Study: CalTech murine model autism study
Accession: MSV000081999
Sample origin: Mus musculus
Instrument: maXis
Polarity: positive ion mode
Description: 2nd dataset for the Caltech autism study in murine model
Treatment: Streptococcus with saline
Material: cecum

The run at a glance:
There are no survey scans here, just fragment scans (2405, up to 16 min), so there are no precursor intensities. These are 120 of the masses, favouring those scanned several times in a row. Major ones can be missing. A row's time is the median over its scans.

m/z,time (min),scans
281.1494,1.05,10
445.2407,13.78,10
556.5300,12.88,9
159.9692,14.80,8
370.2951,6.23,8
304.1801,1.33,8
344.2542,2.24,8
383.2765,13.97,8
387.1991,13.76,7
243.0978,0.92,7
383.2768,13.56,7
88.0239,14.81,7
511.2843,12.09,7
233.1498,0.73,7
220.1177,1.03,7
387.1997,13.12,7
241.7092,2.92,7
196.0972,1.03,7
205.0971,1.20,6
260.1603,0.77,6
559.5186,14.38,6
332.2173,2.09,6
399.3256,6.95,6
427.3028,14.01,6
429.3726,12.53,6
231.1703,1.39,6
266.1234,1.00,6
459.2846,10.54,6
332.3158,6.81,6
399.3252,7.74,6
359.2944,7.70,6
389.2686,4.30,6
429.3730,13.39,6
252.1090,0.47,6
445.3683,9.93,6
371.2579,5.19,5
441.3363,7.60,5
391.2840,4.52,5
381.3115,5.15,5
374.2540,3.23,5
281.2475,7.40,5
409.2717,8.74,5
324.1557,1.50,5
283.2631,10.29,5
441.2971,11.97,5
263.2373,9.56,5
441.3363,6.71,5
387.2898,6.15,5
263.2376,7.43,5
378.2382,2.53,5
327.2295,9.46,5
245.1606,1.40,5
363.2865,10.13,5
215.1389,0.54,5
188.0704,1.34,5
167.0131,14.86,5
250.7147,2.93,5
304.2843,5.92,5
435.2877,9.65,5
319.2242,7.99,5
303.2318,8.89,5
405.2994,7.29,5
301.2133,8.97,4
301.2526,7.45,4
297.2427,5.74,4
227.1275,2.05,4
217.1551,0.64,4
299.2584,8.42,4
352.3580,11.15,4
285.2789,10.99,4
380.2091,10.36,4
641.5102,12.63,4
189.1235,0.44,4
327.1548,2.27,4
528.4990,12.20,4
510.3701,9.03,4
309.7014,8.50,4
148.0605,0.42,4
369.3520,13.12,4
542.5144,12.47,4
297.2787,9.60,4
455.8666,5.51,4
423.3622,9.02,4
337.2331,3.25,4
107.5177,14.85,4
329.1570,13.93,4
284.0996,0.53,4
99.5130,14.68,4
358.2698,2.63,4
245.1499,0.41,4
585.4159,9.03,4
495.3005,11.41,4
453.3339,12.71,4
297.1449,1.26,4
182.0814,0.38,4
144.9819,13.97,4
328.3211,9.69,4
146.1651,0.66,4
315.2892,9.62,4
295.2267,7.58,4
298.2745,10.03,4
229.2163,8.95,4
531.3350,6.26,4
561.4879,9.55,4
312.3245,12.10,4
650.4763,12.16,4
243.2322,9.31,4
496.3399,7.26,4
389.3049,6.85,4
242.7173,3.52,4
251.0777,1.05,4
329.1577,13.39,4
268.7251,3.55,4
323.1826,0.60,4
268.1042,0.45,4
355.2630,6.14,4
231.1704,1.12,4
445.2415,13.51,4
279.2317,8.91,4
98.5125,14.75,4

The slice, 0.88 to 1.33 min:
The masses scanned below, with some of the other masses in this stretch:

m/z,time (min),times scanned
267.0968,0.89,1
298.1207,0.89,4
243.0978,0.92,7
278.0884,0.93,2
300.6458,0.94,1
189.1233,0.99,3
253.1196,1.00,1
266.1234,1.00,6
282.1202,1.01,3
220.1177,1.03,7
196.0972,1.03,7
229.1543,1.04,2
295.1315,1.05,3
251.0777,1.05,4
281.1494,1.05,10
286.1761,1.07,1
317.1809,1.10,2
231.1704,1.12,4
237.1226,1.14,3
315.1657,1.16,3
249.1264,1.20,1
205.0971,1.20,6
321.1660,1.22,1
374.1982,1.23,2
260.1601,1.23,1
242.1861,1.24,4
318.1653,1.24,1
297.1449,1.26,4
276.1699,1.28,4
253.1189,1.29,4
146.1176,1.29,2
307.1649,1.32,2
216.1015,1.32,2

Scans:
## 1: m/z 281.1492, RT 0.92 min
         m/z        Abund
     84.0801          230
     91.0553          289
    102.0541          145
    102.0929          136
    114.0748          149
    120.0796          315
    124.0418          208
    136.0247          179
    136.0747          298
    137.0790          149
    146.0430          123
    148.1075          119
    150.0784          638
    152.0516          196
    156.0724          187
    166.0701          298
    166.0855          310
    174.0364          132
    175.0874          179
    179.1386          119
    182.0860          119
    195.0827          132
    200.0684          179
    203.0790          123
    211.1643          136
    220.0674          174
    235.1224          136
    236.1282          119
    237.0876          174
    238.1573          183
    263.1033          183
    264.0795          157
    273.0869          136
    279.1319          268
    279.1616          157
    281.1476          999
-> Losses from the precursor: CH3NO to 236.1282. By mass alone: 148.1075 C5H14N3O2+, 84.0801 C5H10N+. Possible markers: 84.0801 (lysine or pipecolate immonium). No confident formula. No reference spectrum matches.

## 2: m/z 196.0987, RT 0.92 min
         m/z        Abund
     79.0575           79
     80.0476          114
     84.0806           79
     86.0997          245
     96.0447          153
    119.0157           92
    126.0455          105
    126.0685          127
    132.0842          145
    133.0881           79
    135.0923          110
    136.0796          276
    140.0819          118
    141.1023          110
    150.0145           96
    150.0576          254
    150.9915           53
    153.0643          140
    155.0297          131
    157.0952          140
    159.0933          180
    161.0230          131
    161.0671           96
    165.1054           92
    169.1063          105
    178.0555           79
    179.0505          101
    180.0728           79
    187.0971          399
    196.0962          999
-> Losses from the precursor: C2H6O to 150.0576. By mass alone: 135.0923 C8H11N2+, 96.0447 C5H6NO+. No confident formula. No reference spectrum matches.

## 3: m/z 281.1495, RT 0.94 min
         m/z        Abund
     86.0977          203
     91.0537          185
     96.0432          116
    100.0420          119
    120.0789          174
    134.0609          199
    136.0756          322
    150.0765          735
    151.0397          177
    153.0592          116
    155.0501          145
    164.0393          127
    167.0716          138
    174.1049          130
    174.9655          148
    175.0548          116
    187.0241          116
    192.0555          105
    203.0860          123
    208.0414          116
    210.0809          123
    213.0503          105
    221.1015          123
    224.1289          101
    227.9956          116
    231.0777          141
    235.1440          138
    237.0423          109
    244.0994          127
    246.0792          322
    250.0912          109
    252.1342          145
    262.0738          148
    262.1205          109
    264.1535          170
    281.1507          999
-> Losses from the precursor: CH2O2 to 235.1440. By mass alone: 91.0537 C7H7+. Possible markers: 91.0537 (benzyl or tropylium). No confident formula. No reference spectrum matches.

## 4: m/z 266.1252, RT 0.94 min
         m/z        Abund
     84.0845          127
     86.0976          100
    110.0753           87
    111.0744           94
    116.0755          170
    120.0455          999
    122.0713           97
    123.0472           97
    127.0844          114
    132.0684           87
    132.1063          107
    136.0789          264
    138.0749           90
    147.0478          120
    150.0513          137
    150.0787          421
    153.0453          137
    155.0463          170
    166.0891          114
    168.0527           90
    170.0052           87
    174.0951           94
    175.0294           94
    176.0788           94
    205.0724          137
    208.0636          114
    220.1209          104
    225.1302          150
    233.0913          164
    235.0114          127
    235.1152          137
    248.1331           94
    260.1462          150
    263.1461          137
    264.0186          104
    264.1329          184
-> Losses from the precursor: CH2O2 to 220.1209. By mass alone: 122.0713 C6H8N3+. No confident formula. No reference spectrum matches.

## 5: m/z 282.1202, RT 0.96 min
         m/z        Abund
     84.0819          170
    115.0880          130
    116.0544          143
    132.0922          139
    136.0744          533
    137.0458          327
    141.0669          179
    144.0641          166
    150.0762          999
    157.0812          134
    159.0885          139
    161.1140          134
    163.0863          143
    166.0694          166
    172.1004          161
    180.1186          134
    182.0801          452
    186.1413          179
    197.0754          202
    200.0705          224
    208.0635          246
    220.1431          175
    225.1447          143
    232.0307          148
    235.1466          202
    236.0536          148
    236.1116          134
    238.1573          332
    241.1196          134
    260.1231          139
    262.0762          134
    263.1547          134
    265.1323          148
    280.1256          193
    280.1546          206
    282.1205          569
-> The ion is C11H16N5O4+. This scan alone may not settle the call.

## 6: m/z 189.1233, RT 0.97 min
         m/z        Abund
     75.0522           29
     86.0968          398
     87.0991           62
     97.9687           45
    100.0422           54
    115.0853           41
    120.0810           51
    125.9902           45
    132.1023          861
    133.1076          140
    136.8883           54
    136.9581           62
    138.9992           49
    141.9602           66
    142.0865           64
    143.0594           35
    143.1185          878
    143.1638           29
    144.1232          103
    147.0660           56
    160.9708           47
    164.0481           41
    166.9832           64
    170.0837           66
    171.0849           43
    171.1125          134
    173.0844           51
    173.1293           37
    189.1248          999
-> [M+H]+ of C8H16N2O3; probably Gly-Leu, CC(C)CC(NC(=O)CN)C(=O)O or a near isomer. (p = 0.76). Class: Carboxylic acids and derivatives. This scan alone may not settle the call.
Peaks:
m/z 189.1248 precursor
m/z 171.1125 C8H15N2O2+
m/z 143.1185 C7H15N2O+
m/z 142.0865 C7H12NO2+
m/z 132.1023 C6H14NO2+
m/z 86.0968 C5H12N+

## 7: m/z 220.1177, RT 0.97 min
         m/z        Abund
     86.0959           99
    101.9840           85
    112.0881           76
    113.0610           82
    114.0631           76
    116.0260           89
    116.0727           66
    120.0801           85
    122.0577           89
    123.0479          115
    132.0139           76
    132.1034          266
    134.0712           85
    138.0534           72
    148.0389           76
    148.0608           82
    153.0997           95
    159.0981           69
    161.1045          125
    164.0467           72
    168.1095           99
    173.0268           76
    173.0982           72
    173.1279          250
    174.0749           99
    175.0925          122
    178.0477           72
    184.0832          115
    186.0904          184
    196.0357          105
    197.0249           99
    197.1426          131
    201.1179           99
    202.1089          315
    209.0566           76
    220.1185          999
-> Tentative composition C9H18NO5+.

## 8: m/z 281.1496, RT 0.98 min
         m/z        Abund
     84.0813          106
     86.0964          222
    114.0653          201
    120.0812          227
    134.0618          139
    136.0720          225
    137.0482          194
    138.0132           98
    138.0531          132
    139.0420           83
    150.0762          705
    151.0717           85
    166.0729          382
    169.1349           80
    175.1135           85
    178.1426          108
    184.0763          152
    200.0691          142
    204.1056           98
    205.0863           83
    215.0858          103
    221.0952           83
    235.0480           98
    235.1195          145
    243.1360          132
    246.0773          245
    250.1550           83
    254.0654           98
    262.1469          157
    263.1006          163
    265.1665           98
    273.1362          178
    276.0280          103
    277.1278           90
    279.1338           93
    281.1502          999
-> Tentative composition C14H21N2O4+. This scan alone may not settle the call.

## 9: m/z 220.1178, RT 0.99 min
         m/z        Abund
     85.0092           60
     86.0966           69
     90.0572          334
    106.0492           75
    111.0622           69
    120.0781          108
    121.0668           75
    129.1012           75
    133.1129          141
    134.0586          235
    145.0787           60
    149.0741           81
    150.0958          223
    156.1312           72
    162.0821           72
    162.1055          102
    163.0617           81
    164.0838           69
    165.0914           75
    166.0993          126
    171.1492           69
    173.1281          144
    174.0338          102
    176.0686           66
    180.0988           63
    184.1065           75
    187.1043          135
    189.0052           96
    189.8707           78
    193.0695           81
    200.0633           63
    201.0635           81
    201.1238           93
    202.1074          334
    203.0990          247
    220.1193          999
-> The ion is C9H18NO5+.

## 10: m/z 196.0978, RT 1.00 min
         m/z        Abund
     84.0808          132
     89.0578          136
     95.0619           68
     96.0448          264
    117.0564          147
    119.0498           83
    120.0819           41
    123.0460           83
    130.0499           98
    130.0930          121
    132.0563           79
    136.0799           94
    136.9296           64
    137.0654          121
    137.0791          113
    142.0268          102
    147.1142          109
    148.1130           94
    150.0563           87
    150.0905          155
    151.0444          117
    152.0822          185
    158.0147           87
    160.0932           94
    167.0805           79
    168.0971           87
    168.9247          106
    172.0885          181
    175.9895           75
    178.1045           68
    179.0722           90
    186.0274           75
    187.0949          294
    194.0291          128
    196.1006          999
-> Losses from the precursor: NH3 to 179.0722, C2H6O to 150.0563. By mass alone: 148.1130 C10H14N+, 130.0499 C5H8NO3+, 96.0448 C5H6NO+, 84.0808 C5H10N+. Possible markers: 84.0808 (lysine or pipecolate immonium). No confident formula. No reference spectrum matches.

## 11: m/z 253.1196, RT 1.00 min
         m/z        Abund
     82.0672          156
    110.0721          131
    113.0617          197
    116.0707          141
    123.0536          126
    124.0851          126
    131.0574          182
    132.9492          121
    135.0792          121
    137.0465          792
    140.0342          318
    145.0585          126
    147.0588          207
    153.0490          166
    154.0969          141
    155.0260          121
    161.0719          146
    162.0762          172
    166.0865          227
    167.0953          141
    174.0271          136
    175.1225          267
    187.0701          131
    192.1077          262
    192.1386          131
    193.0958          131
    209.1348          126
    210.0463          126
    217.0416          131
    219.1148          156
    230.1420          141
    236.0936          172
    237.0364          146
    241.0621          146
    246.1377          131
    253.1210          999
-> Losses from the precursor: NH3 to 236.0936. By mass alone: 140.0342 C6H6NO3+, 116.0707 C5H10NO2+. No confident formula. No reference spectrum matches.

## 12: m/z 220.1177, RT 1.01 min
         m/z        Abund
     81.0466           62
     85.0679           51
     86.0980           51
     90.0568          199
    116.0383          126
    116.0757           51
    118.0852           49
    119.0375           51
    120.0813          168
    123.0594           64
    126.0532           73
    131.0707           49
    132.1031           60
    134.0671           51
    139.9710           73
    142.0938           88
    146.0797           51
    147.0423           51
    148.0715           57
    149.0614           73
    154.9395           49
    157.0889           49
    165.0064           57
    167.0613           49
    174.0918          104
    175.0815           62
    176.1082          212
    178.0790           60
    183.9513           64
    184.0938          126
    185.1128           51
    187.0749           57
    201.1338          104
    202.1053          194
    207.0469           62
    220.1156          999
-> By mass alone: 131.0707 C6H11O3+, 120.0813 C8H10N+. Possible markers: 120.0813 (phenylalanine immonium). No confident formula. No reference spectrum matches.

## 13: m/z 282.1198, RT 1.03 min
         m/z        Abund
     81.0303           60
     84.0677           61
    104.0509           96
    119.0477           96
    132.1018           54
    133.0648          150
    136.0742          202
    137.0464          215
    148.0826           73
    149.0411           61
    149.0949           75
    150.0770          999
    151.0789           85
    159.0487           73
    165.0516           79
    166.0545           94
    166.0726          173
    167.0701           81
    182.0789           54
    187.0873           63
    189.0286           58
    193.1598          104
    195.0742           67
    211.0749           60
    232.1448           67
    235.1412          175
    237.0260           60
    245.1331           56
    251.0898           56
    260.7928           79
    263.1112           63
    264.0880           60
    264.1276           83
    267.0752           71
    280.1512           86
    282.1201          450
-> The ion is C11H16N5O4+. (p = 0.98).
Peaks:
m/z 282.1201 precursor
m/z 189.0286 C9H5N2O3+
m/z 166.0726 C6H8N5O+
m/z 150.0770 C6H8N5+
m/z 137.0464 C5H5N4O+
m/z 136.0742 C6H8N4+•

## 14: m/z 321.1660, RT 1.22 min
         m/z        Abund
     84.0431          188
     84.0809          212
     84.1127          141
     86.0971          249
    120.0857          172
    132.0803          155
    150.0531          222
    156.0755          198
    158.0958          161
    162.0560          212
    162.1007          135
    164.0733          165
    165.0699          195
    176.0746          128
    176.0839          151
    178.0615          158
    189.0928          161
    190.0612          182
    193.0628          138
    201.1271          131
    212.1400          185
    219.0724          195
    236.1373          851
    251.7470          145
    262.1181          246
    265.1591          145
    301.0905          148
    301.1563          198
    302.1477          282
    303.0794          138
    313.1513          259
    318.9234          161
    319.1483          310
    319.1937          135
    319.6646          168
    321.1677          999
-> Tentative composition C13H25N2O7+. The call may need more than this one scan.

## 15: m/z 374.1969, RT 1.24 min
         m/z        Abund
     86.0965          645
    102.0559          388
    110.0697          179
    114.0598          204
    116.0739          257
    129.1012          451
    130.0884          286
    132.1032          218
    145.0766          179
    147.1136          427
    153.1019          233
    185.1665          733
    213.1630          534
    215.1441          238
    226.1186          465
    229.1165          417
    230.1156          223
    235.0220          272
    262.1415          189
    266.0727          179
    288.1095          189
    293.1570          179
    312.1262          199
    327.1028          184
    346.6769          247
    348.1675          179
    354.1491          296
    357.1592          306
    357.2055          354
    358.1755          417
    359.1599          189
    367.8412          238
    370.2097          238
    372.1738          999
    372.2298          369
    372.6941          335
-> By mass alone: 145.0766 C9H9N2+, 86.0965 C5H12N+. Possible markers: 86.0965 (leucine or isoleucine immonium). No confident formula. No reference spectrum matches.

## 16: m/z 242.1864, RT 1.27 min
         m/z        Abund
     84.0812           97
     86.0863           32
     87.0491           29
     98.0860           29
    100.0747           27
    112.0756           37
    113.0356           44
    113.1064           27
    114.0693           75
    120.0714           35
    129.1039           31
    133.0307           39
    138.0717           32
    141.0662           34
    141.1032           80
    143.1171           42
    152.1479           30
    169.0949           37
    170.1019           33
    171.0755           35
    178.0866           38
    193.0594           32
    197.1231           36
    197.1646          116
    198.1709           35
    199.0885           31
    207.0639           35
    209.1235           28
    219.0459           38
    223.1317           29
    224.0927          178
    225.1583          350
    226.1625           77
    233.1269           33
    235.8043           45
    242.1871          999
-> Tentative composition C12H24N3O2+.

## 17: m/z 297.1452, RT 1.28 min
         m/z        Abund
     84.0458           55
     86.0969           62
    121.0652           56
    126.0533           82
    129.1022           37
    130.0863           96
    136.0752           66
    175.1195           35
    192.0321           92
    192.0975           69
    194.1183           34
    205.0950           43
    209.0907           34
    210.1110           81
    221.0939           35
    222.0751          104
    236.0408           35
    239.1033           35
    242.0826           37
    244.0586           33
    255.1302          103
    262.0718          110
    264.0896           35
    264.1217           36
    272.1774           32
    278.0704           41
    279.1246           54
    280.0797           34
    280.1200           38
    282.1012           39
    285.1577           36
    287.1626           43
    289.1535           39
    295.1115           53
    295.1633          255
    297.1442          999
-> Tentative composition C14H21N2O5+. The call may need more than this one scan.

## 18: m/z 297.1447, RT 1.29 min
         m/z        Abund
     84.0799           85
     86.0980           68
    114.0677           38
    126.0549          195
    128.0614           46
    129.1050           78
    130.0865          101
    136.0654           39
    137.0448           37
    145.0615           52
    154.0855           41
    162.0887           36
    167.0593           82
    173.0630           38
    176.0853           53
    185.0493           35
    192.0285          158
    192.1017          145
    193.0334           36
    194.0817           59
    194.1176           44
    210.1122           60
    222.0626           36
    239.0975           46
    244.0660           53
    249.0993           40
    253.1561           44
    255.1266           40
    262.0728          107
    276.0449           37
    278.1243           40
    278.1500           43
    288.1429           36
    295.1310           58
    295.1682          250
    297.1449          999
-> Tentative composition C14H21N2O5+. The call may need more than this one scan.

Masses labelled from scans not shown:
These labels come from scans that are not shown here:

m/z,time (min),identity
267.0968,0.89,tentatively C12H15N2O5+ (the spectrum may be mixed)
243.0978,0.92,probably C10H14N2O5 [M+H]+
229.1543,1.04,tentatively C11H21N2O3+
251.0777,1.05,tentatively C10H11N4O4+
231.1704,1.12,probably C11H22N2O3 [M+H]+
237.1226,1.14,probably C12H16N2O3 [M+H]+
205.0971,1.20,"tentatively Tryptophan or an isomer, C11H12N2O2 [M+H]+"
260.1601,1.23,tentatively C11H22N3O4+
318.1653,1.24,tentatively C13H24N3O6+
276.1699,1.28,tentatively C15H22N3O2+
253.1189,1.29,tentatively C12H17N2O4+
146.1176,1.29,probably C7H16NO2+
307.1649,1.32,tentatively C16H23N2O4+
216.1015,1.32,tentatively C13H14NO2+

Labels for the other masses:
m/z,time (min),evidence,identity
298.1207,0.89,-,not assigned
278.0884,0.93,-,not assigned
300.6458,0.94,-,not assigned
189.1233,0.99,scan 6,"likely Gly-Leu or an isomer, C8H16N2O3 [M+H]+"
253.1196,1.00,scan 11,not assigned
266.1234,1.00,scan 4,not assigned
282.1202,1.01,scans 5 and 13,probably C11H16N5O4+
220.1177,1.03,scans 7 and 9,tentatively C9H18NO5+
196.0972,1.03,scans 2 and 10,not assigned
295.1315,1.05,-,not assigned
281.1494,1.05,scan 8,tentatively C14H21N2O4+
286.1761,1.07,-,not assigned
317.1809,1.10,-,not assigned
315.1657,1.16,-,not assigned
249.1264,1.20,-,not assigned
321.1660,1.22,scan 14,tentatively C13H25N2O7+
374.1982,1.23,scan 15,not assigned
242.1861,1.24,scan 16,tentatively C12H24N3O2+
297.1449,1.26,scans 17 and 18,tentatively C14H21N2O5+